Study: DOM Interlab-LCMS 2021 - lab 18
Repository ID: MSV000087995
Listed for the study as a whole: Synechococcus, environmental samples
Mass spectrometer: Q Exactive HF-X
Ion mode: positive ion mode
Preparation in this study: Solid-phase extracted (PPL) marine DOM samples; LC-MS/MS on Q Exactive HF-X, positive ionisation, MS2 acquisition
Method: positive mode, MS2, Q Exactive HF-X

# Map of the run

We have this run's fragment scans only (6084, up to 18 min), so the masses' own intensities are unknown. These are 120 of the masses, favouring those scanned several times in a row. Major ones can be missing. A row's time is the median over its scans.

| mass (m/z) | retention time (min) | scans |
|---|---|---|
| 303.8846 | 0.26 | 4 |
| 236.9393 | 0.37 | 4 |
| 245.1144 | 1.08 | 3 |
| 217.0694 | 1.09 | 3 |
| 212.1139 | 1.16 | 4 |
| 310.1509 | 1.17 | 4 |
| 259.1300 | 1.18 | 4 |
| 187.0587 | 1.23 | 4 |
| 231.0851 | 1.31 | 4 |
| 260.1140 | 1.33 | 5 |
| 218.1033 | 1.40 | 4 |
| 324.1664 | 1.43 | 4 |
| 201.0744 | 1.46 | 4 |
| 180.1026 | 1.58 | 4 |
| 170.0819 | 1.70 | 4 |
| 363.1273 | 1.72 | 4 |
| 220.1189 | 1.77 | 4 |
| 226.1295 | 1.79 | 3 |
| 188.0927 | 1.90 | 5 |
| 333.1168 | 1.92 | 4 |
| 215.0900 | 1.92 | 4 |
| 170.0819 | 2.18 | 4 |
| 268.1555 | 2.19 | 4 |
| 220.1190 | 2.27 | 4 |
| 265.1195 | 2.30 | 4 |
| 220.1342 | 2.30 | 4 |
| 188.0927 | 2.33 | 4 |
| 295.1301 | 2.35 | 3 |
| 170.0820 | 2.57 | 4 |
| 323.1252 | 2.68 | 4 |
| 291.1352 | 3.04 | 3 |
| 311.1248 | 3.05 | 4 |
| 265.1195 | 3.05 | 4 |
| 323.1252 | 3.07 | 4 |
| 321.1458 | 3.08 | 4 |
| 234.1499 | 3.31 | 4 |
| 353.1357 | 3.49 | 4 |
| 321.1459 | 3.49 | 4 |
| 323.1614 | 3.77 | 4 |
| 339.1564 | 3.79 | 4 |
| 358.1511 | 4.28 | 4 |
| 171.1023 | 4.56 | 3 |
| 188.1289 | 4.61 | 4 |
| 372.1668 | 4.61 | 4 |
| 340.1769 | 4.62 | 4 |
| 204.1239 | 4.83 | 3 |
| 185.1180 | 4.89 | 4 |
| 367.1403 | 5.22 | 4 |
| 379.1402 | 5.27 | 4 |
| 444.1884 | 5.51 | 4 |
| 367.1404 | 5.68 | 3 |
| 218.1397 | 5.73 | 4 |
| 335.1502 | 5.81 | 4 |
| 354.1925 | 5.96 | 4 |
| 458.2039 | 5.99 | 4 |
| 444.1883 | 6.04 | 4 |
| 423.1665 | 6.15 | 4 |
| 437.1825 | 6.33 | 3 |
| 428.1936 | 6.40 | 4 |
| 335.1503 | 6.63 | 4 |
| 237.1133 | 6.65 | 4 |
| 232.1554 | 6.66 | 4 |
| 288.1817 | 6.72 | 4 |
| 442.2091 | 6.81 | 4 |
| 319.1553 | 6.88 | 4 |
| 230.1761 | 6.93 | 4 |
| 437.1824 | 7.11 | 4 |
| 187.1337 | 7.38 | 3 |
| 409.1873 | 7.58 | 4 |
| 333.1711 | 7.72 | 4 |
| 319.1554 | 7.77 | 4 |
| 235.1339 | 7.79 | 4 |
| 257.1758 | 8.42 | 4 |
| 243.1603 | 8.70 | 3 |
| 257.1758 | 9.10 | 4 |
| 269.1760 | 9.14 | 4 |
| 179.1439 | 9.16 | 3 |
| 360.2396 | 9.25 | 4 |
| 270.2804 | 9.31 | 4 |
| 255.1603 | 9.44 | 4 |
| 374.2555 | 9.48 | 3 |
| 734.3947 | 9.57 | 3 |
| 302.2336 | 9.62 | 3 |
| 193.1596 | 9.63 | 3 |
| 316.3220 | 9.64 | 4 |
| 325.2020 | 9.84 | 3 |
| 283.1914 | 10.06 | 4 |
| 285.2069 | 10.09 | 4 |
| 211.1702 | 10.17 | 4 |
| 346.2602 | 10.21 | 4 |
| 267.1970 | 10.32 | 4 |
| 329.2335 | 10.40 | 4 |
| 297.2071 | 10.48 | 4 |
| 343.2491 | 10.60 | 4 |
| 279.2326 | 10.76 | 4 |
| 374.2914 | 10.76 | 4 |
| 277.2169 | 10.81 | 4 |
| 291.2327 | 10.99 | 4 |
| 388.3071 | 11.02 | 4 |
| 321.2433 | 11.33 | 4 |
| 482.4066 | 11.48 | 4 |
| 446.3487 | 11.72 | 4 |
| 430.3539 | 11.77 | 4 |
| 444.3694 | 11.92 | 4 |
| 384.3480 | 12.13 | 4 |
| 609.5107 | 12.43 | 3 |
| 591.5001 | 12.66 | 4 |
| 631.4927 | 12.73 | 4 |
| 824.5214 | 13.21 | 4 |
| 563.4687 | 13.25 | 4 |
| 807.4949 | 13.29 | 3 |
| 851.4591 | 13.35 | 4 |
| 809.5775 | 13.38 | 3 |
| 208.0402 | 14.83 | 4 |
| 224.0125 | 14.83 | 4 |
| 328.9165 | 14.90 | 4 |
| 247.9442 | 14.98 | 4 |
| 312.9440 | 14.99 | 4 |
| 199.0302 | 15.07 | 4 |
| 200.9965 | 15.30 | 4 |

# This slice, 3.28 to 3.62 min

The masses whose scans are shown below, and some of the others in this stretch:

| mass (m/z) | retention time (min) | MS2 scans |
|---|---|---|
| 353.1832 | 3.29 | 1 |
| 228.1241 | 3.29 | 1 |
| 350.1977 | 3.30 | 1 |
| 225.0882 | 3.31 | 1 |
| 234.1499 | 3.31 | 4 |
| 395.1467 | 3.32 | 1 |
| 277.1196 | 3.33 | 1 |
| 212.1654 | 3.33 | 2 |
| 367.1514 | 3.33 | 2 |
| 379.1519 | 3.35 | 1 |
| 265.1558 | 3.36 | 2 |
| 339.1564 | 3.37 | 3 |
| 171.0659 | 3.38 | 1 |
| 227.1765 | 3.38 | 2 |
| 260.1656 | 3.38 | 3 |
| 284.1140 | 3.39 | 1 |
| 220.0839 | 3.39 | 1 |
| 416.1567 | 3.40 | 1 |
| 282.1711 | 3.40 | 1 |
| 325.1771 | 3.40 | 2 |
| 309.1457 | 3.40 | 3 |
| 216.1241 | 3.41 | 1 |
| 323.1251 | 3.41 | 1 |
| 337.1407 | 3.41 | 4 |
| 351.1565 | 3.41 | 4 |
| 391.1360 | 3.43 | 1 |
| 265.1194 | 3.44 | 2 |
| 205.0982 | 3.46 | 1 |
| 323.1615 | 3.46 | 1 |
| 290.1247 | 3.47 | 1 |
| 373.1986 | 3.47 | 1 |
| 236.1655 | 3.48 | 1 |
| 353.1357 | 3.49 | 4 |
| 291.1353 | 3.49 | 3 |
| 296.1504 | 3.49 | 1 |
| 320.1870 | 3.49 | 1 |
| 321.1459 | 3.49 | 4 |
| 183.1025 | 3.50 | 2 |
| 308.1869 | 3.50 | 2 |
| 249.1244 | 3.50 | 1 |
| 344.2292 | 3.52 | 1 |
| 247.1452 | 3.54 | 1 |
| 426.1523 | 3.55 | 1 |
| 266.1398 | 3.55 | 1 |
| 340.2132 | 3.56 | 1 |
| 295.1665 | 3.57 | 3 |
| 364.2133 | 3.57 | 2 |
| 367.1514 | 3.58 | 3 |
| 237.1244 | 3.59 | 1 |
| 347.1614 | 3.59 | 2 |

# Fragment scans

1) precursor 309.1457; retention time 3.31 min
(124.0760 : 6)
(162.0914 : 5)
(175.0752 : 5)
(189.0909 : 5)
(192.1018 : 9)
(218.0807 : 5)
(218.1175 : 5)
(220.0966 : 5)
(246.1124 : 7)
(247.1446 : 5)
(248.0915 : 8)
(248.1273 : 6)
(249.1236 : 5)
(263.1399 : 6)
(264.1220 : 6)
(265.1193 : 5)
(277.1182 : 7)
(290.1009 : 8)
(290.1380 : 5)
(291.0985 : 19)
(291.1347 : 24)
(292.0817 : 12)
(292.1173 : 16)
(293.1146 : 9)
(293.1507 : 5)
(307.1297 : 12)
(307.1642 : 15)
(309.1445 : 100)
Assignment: Composition C15H21N2O5+; not identified further. (p = 0.91).
Assigned peaks: 309.1445 = C15H21N2O5+ (precursor) | 293.1146 = C14H17N2O5+ (loss of CH4) | 292.1173 = C15H18NO5+ (loss of NH3) | 291.1347 = C15H19N2O4+ (loss of H2O) | 277.1182 = C14H17N2O4+ (loss of CH4O) | 265.1193 = C13H17N2O4+ (loss of C2H4O) | 263.1399 = C14H19N2O3+ (loss of CH2O2) | 249.1236 = C13H17N2O3+ (loss of C2H4O2) | 248.0915 = C13H14NO4+ (loss of C2H7NO) | 247.1446 = C14H19N2O2+ (loss of CH2O3) | 246.1124 = C14H16NO3+ (loss of CH5NO2) | 220.0966 = C12H14NO3+ (loss of C3H7NO2) | 218.1175 = C13H16NO2+ (loss of C2H5NO3) | 192.1018 = C11H14NO2+ | 189.0909 = C12H13O2+ | 175.0752 = C11H11O2+ | 162.0914 = C10H12NO+ | 124.0760 = C7H10NO+

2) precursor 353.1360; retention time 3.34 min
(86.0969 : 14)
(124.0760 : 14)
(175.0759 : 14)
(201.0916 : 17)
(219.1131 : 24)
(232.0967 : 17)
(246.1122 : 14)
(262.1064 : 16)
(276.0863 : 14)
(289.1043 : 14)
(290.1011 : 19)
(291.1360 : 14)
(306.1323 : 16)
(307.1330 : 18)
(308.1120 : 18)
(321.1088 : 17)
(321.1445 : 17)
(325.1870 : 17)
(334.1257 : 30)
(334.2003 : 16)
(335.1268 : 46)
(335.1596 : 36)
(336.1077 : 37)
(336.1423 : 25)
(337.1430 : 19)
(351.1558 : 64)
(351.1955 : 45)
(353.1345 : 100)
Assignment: Precursor loses CH4O to 321.1088. Fragments with one fitting formula: 86.0969 C5H12N+.

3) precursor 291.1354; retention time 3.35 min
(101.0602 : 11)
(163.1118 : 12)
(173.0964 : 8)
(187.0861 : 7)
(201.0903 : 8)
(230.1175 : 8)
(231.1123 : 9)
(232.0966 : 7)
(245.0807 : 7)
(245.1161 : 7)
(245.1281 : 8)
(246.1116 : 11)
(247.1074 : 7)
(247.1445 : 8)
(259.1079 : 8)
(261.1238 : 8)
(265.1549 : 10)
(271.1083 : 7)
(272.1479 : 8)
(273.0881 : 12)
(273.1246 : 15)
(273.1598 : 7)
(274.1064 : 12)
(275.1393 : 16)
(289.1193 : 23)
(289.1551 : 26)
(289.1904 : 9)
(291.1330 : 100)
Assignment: Composition C15H19N2O4+; not identified further. A better scan would help confirm this.

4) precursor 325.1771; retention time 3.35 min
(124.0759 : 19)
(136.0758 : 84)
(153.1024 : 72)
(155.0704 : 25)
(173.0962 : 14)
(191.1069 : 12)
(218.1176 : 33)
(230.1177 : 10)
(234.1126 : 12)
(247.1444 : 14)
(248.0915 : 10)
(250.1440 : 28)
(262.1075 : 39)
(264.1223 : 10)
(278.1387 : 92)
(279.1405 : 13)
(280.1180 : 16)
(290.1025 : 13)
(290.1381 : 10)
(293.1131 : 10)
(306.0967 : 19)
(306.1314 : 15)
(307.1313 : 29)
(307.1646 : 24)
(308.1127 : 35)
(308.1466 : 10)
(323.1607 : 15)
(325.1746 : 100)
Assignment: Ranked ion formulas (unconfirmed): C16H25N2O5+, score 0.88. Top candidate: [M+H]+ of C16H24N2O5. Under C16H25N2O5+: fragment formulas: 307.1646 C16H23N2O4+, 290.1381 C16H20NO4+, 280.1180 C14H18NO5+, 278.1387 C15H20NO4+, 262.1075 C14H16NO4+, 250.1440 C14H20NO3+, 248.0915 C13H14NO4+, 247.1444 C14H19N2O2+, 234.1126 C13H16NO3+, 230.1177 C14H16NO2+, 218.1176 C13H16NO2+, 191.1069 C12H15O2+, 173.0962 C12H13O+, 155.0704 C8H11O3+, 153.1024 C8H13N2O+, 136.0758 C8H10NO+, 124.0759 C7H10NO+. Precursor loses C2H7N to 280.1180, C2H5NO2 to 250.1440, C3H9NO2 to 234.1126.

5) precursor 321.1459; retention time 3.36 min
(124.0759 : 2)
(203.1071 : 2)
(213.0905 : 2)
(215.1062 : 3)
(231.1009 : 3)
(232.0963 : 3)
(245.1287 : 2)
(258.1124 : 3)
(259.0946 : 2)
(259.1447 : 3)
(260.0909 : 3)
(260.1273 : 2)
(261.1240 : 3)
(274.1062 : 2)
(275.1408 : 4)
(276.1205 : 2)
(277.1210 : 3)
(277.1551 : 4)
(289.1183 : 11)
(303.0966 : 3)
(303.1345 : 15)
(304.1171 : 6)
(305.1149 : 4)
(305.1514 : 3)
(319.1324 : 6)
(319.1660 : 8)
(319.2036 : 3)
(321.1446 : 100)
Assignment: C16H21N2O5+; most likely C16H20N2O5 as [M+H]+. No structure assigned. (p = 0.85).
Chance of each structure for C16H20N2O5 [M+H]+: COCCNC(=O)c1onc(-c2ccc(OC)cc2)c1C(C)O 0.36 | COCCNC(=O)c1c(-c2ccc(OC)cc2)noc1C(C)O 0.13 | Formylfusarochromanone, CC1(C)CC(=O)c2c(ccc(C(=O)CC(CO)NC=O)c2N)O1 0.04 | none of these 0.47
Assigned peaks: 321.1446 = C16H21N2O5+ (precursor) | 305.1149 = C15H17N2O5+ (loss of CH4) | 303.1345 = C16H19N2O4+ (loss of H2O) | 289.1183 = C15H17N2O4+ (loss of CH4O) | 277.1551 = C15H21N2O3+ (loss of CO2) | 275.1408 = C15H19N2O3+ (loss of CH2O2) | 261.1240 = C14H17N2O3+ (loss of C2H4O2) | 259.1447 = C15H19N2O2+ (loss of CH2O3) | 258.1124 = C15H16NO3+ (loss of CH5NO2) | 245.1287 = C14H17N2O2+ (loss of C2H4O3) | 203.1071 = C13H15O2+ | 124.0759 = C7H10NO+

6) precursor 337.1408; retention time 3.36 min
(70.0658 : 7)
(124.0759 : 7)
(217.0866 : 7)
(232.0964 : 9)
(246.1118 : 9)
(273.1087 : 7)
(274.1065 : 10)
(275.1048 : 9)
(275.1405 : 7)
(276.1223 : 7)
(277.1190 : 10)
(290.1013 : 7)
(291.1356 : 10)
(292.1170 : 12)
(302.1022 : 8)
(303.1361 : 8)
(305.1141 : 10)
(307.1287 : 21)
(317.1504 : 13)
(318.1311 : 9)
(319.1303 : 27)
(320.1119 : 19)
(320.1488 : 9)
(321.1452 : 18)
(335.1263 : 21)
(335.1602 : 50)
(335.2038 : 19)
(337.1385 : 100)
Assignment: Best ion formula, uncertain: C16H21N2O6+.

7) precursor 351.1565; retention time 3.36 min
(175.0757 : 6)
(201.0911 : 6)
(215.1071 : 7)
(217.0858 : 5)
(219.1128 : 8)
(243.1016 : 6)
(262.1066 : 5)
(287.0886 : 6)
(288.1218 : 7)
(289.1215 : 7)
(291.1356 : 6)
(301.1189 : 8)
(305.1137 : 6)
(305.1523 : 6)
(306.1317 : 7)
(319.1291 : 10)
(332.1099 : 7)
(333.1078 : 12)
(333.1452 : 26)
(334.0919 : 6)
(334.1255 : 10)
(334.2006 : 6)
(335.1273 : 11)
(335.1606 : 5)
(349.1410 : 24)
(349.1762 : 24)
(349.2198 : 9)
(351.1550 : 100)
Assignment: Best ion formula, uncertain: C17H23N2O6+.

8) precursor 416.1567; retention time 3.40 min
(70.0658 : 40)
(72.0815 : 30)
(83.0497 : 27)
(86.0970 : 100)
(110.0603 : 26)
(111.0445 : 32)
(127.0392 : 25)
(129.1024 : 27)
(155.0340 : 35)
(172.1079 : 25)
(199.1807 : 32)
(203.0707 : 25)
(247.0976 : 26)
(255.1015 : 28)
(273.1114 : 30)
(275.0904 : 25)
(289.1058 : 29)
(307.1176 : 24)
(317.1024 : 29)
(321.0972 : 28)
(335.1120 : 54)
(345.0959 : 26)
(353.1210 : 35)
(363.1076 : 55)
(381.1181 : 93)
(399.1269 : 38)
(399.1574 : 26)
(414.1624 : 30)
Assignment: Best ion formula, uncertain: C18H26NO10+. (p = 0.57).
Assigned peaks: 381.1181 = C18H21O9+ (loss of H2O + NH3) | 363.1076 = C18H19O8+ (loss of 2 H2O + NH3) | 335.1120 = C17H19O7+ | 321.0972 = C16H17O7+ | 317.1024 = C17H17O6+ | 307.1176 = C16H19O6+ | 255.1015 = C16H15O3+ | 247.0976 = C14H15O4+ | 203.0707 = C12H11O3+ | 155.0340 = C7H7O4+ | 127.0392 = C6H7O3+ | 111.0445 = C6H7O2+ | 83.0497 = C5H7O+

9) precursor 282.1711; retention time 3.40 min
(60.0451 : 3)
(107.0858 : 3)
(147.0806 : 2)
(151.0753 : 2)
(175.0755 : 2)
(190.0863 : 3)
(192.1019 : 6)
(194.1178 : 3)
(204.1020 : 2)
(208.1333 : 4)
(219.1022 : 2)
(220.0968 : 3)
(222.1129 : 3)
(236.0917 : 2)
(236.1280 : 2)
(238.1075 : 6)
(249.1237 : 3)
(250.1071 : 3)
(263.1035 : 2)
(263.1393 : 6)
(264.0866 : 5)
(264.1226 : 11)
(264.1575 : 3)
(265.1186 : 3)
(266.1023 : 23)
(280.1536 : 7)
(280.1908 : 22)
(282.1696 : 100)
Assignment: C15H24NO4+; most likely C15H23NO4 as [M+H]+. No structure assigned.

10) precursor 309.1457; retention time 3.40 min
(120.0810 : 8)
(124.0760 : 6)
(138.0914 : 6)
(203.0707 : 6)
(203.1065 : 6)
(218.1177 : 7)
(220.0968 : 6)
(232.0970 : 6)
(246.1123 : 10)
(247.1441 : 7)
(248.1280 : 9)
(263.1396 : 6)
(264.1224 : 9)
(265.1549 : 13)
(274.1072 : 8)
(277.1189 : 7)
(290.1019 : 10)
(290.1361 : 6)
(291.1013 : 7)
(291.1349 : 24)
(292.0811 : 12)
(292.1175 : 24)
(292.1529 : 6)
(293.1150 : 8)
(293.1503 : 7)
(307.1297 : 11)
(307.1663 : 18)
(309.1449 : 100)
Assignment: Composition C15H21N2O5+; not identified further. (p = 0.98).
Assigned peaks: 309.1449 = C15H21N2O5+ (precursor) | 293.1150 = C14H17N2O5+ (loss of CH4) | 292.1175 = C15H18NO5+ (loss of NH3) | 291.1349 = C15H19N2O4+ (loss of H2O) | 277.1189 = C14H17N2O4+ (loss of CH4O) | 274.1072 = C15H16NO4+ (loss of H2O + NH3) | 265.1549 = C14H21N2O3+ (loss of CO2) | 263.1396 = C14H19N2O3+ (loss of CH2O2) | 248.1280 = C14H18NO3+ (loss of CH3NO2) | 247.1441 = C14H19N2O2+ (loss of CH2O3) | 246.1123 = C14H16NO3+ (loss of CH5NO2) | 232.0970 = C13H14NO3+ (loss of C2H7NO2) | 220.0968 = C12H14NO3+ (loss of C3H7NO2) | 218.1177 = C13H16NO2+ (loss of C2H5NO3) | 203.1065 = C13H15O2+ | 203.0707 = C12H11O3+ | 138.0914 = C8H12NO+ | 124.0760 = C7H10NO+ | 120.0810 = C8H10N+

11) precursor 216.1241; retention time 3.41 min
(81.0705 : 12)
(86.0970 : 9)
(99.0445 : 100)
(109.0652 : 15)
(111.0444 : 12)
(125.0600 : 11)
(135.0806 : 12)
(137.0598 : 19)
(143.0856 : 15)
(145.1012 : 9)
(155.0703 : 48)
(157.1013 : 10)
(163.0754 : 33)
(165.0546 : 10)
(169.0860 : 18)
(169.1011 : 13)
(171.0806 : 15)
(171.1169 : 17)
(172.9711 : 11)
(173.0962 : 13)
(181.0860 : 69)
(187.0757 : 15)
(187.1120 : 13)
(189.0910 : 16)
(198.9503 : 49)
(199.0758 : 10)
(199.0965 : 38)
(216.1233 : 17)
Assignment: C10H18NO4+; most likely C10H14O4 as [M+NH4]+. No structure assigned. (p = 0.99).
Assigned peaks: 216.1233 = C10H18NO4+ (precursor) | 199.0965 = C10H15O4+ (loss of NH3) | 181.0860 = C10H13O3+ (loss of H2O + NH3) | 169.0860 = C9H13O3+ (loss of CH5NO) | 163.0754 = C10H11O2+ (loss of 2 H2O + NH3) | 155.0703 = C8H11O3+ (loss of C2H7NO) | 137.0598 = C8H9O2+ | 135.0806 = C9H11O+ | 125.0600 = C7H9O2+ (loss of C3H9NO2) | 111.0444 = C6H7O2+ | 109.0652 = C7H9O+ | 99.0445 = C5H7O2+ | 81.0705 = C6H9+

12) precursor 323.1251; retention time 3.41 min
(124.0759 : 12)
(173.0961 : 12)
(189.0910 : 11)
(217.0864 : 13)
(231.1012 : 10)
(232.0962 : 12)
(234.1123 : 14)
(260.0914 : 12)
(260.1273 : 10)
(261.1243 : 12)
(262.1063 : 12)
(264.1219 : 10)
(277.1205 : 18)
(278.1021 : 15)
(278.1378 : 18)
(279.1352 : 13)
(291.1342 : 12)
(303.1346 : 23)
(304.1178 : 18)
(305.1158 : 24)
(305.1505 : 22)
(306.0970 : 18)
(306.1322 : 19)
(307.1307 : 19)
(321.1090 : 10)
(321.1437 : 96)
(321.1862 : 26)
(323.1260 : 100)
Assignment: Best ion formula, uncertain: C15H19N2O6+. A better scan would help confirm this.

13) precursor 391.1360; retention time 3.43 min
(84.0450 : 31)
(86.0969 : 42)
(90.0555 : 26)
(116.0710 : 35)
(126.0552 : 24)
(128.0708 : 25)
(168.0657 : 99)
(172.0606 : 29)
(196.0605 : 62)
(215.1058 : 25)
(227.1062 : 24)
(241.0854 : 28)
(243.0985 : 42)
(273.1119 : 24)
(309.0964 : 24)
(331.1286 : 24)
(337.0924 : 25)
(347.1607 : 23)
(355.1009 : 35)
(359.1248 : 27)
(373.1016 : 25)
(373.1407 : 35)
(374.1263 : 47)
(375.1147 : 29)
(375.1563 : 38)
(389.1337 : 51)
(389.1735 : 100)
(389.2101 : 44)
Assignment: Fragments with one fitting formula: 116.0710 C5H10NO2+, 90.0555 C3H8NO2+, 86.0969 C5H12N+, 84.0450 C4H6NO+.

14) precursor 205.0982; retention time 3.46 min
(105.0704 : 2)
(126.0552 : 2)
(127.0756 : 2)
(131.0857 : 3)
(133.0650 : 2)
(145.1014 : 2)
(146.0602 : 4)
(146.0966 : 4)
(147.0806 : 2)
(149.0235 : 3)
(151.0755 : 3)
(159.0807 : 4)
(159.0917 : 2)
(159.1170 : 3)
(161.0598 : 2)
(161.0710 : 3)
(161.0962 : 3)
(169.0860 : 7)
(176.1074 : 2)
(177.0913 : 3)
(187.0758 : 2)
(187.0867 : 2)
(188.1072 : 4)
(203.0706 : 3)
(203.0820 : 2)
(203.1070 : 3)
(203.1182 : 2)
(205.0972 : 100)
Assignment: Best ion formula, uncertain: C11H13N2O2+. (p = 0.85).
Chance of each structure for C11H12N2O2 [M+H]+: Tryptophan, NC(Cc1c[nH]c2ccccc12)C(=O)O 0.07 | 1-oxa-2,3-diazacyclotetradeca-3,5,8,10,12-pentaen-7-one, O=C1C=CC=CC=CCONN=CC=C1 0.04 | Vasicinol, Oc1ccc2c(c1)CN1CCC(O)C1=N2 0.04 | none of these 0.85
Assigned peaks: 205.0972 = C11H13N2O2+ (precursor) | 187.0867 = C11H11N2O+ (loss of H2O) | 161.0710 = C9H9N2O+ (loss of C2H4O) | 161.0598 = C10H9O2+ (loss of CH4N2) | 159.0917 = C10H11N2+ (loss of CH2O2) | 151.0755 = C9H11O2+ (loss of C2H2N2) | 147.0806 = C10H11O+ (loss of CH2N2O) | 146.0966 = C10H12N+ (loss of CHNO2) | 146.0602 = C9H8NO+ (loss of C2H5NO) | 133.0650 = C9H9O+ (loss of C2H4N2O) | 131.0857 = C10H11+ (loss of CH2N2O2) | 127.0756 = C7H11O2+ (loss of C4H2N2) | 126.0552 = C6H8NO2+ (loss of C5H5N) | 105.0704 = C8H9+

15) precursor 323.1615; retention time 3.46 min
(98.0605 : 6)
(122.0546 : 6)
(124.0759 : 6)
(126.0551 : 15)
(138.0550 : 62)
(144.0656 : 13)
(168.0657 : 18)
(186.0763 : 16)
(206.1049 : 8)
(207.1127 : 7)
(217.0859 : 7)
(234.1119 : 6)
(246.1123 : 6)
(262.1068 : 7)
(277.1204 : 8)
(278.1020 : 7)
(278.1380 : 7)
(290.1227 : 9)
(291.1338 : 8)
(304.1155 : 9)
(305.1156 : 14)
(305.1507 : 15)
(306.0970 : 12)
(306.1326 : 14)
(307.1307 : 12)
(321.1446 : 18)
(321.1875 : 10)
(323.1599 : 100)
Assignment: Composition C16H23N2O5+; not identified further. (p = 0.96).
Assigned peaks: 323.1599 = C16H23N2O5+ (precursor) | 307.1307 = C15H19N2O5+ (loss of CH4) | 305.1507 = C16H21N2O4+ (loss of H2O) | 291.1338 = C15H19N2O4+ (loss of CH4O) | 278.1020 = C14H16NO5+ (loss of C2H7N) | 277.1204 = C14H17N2O4+ (loss of C2H6O) | 246.1123 = C14H16NO3+ (loss of C2H7NO2) | 217.0859 = C13H13O3+ | 207.1127 = C11H15N2O2+ | 206.1049 = C11H14N2O2+• | 186.0763 = C8H12NO4+ | 168.0657 = C8H10NO3+ | 144.0656 = C6H10NO3+ | 138.0550 = C7H8NO2+ | 126.0551 = C6H8NO2+ | 124.0759 = C7H10NO+ | 98.0605 = C5H8NO+

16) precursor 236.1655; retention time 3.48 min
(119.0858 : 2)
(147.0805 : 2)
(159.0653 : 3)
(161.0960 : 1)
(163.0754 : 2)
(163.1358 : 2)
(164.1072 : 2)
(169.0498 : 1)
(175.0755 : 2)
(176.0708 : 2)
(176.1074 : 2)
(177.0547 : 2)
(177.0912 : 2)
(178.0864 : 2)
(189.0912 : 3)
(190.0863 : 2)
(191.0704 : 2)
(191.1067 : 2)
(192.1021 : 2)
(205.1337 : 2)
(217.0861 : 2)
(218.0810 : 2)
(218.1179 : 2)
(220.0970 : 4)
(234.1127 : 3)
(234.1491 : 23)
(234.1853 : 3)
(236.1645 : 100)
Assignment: Best ion formula, uncertain: C14H22NO2+.

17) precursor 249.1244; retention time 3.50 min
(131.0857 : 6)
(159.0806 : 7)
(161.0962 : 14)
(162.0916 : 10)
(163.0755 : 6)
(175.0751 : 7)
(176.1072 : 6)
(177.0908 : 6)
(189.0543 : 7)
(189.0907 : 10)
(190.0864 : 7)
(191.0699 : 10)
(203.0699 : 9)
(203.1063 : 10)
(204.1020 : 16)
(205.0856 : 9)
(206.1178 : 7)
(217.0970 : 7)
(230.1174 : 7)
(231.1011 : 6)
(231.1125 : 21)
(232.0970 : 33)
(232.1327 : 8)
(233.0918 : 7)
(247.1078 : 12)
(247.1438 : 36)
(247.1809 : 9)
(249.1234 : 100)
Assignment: Best ion formula, uncertain: C13H17N2O3+. (p = 0.59).
Assigned peaks: 249.1234 = C13H17N2O3+ (precursor) | 233.0918 = C12H13N2O3+ (loss of CH4) | 232.0970 = C13H14NO3+ (loss of NH3) | 231.1125 = C13H15N2O2+ (loss of H2O) | 217.0970 = C12H13N2O2+ (loss of CH4O) | 206.1178 = C12H16NO2+ (loss of HNCO) | 205.0856 = C12H13O3+ (loss of CH4N2) | 204.1020 = C12H14NO2+ (loss of CH3NO) | 203.0699 = C12H11O3+ (loss of CH6N2) | 191.0699 = C11H11O3+ (loss of C2H6N2) | 190.0864 = C11H12NO2+ (loss of C2H5NO) | 189.0907 = C12H13O2+ (loss of CH4N2O) | 189.0543 = C11H9O3+ (loss of C2H8N2) | 177.0908 = C11H13O2+ (loss of C2H4N2O) | 176.1072 = C11H14NO+ (loss of C2H3NO2) | 175.0751 = C11H11O2+ (loss of C2H6N2O) | 163.0755 = C10H11O2+ (loss of C3H6N2O) | 162.0916 = C10H12NO+ (loss of C3H5NO2) | 161.0962 = C11H13O+ (loss of C2H4N2O2) | 159.0806 = C11H11O+ (loss of C2H6N2O2) | 131.0857 = C10H11+

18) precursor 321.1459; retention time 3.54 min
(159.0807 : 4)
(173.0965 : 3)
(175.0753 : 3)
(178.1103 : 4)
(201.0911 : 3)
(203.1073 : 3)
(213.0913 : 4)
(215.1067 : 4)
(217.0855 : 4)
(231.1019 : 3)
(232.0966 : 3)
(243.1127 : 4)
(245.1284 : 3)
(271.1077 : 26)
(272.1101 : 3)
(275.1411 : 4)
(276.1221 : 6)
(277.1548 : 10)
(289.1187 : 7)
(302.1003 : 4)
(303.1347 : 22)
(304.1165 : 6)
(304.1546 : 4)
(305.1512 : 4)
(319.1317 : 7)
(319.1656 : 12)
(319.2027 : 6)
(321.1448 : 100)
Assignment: Composition C16H21N2O5+; not identified further. (p = 0.93).
Assigned peaks: 321.1448 = C16H21N2O5+ (precursor) | 303.1347 = C16H19N2O4+ (loss of H2O) | 289.1187 = C15H17N2O4+ (loss of CH4O) | 277.1548 = C15H21N2O3+ (loss of CO2) | 275.1411 = C15H19N2O3+ (loss of CH2O2) | 271.1077 = C15H15N2O3+ | 245.1284 = C14H17N2O2+ (loss of C2H4O3) | 243.1127 = C14H15N2O2+ (loss of C2H6O3) | 232.0966 = C13H14NO3+ (loss of C3H7NO2) | 231.1019 = C14H15O3+ (loss of C2H6N2O2) | 217.0855 = C13H13O3+ | 215.1067 = C14H15O2+ | 213.0913 = C14H13O2+ | 203.1073 = C13H15O2+ | 201.0911 = C13H13O2+ | 178.1103 = C10H14N2O+• | 175.0753 = C11H11O2+ | 173.0965 = C12H13O+ | 159.0807 = C11H11O+

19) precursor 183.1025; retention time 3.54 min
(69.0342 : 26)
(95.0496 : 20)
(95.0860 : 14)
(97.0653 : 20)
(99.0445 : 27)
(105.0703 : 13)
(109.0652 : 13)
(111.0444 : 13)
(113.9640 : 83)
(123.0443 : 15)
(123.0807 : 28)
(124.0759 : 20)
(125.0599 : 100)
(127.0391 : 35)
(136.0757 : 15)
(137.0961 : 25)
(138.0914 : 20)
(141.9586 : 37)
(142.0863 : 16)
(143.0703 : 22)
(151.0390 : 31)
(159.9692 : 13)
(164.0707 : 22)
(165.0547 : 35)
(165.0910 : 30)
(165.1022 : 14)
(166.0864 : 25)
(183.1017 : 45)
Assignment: Composition C10H15O3+; not identified further. (p = 0.99).
Assigned peaks: 183.1017 = C10H15O3+ (precursor) | 165.0910 = C10H13O2+ (loss of H2O) | 143.0703 = C7H11O3+ (loss of C3H4) | 137.0961 = C9H13O+ (loss of CH2O2) | 127.0391 = C6H7O3+ (loss of C4H8) | 125.0599 = C7H9O2+ (loss of C3H6O) | 123.0807 = C8H11O+ (loss of C2H4O2) | 123.0443 = C7H7O2+ (loss of C3H8O) | 111.0444 = C6H7O2+ (loss of C4H8O) | 109.0652 = C7H9O+ (loss of C3H6O2) | 105.0703 = C8H9+ (loss of C2H6O3) | 99.0445 = C5H7O2+ (loss of C5H8O) | 97.0653 = C6H9O+ (loss of C4H6O2) | 95.0860 = C7H11+ (loss of C3H4O3) | 95.0496 = C6H7O+ (loss of C4H8O2) | 69.0342 = C4H5O+

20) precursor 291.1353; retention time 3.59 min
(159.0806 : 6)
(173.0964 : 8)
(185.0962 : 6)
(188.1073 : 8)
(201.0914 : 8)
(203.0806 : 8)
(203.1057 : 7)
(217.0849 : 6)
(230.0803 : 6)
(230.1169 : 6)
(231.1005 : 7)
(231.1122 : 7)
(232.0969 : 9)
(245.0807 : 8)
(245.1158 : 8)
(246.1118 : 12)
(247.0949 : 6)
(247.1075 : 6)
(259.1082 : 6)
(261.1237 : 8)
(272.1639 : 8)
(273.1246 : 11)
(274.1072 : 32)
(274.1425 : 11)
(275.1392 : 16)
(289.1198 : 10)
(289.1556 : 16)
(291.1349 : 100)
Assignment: Composition C15H19N2O4+; not identified further. (p = 0.99).
Assigned peaks: 291.1349 = C15H19N2O4+ (precursor) | 274.1072 = C15H16NO4+ (loss of NH3) | 273.1246 = C15H17N2O3+ (loss of H2O) | 261.1237 = C14H17N2O3+ (loss of CH2O) | 259.1082 = C14H15N2O3+ (loss of CH4O) | 247.1075 = C13H15N2O3+ (loss of C2H4O) | 245.0807 = C14H13O4+ (loss of CH6N2) | 232.0969 = C13H14NO3+ (loss of C2H5NO) | 201.0914 = C13H13O2+ (loss of C2H6N2O2) | 188.1073 = C12H14NO+ | 185.0962 = C13H13O+ | 173.0964 = C12H13O+ | 159.0806 = C11H11O+

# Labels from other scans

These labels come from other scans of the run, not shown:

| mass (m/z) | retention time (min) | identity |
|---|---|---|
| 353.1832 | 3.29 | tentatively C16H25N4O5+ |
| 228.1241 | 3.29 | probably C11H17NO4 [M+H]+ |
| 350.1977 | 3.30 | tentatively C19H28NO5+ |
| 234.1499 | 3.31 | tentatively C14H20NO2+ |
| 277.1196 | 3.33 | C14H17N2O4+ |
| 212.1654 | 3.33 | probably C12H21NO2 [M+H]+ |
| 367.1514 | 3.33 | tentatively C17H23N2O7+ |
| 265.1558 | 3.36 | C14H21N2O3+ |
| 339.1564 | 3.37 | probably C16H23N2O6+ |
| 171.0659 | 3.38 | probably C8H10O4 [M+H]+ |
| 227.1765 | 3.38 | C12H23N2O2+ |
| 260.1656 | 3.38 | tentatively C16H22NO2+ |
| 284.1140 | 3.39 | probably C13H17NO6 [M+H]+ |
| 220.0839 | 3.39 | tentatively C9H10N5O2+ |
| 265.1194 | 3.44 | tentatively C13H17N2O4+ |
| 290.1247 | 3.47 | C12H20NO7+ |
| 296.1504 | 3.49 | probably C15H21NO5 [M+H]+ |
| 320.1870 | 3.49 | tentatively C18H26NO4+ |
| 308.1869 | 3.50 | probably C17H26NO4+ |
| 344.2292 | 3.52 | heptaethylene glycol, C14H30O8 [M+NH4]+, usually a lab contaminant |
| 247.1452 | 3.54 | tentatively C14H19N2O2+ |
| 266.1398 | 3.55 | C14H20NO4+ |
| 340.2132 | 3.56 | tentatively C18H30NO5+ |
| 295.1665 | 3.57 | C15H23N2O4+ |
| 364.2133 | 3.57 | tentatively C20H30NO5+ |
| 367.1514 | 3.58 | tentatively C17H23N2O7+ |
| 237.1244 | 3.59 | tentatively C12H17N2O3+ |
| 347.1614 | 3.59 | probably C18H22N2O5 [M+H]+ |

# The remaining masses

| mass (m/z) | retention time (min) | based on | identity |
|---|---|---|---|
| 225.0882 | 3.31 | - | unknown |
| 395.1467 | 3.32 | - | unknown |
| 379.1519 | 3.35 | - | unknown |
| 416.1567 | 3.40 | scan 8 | tentatively C18H26NO10+ |
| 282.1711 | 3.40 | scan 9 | probably C15H23NO4 [M+H]+ |
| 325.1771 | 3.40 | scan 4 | unknown |
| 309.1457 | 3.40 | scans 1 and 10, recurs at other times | C15H21N2O5+ (perhaps background, or a peak's tail) |
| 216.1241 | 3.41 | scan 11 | probably C10H14O4 [M+NH4]+ |
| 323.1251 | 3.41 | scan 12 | tentatively C15H19N2O6+ |
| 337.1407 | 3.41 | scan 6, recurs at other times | tentatively C16H21N2O6+ (perhaps background, or a peak's tail) |
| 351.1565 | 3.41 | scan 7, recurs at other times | tentatively C17H23N2O6+ (perhaps background, or a peak's tail) |
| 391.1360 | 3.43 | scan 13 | unknown |
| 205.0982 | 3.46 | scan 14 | tentatively C11H13N2O2+ |
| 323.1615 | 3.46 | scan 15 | C16H23N2O5+ |
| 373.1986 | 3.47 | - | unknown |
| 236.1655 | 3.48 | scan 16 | tentatively C14H22NO2+ |
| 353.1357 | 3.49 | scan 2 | unknown |
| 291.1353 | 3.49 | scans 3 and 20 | probably C15H19N2O4+ |
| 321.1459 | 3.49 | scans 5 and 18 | probably C16H20N2O5 [M+H]+ |
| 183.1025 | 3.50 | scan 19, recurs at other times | C10H15O3+ (perhaps background, or a peak's tail) |
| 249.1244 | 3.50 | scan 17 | tentatively C13H17N2O3+ |
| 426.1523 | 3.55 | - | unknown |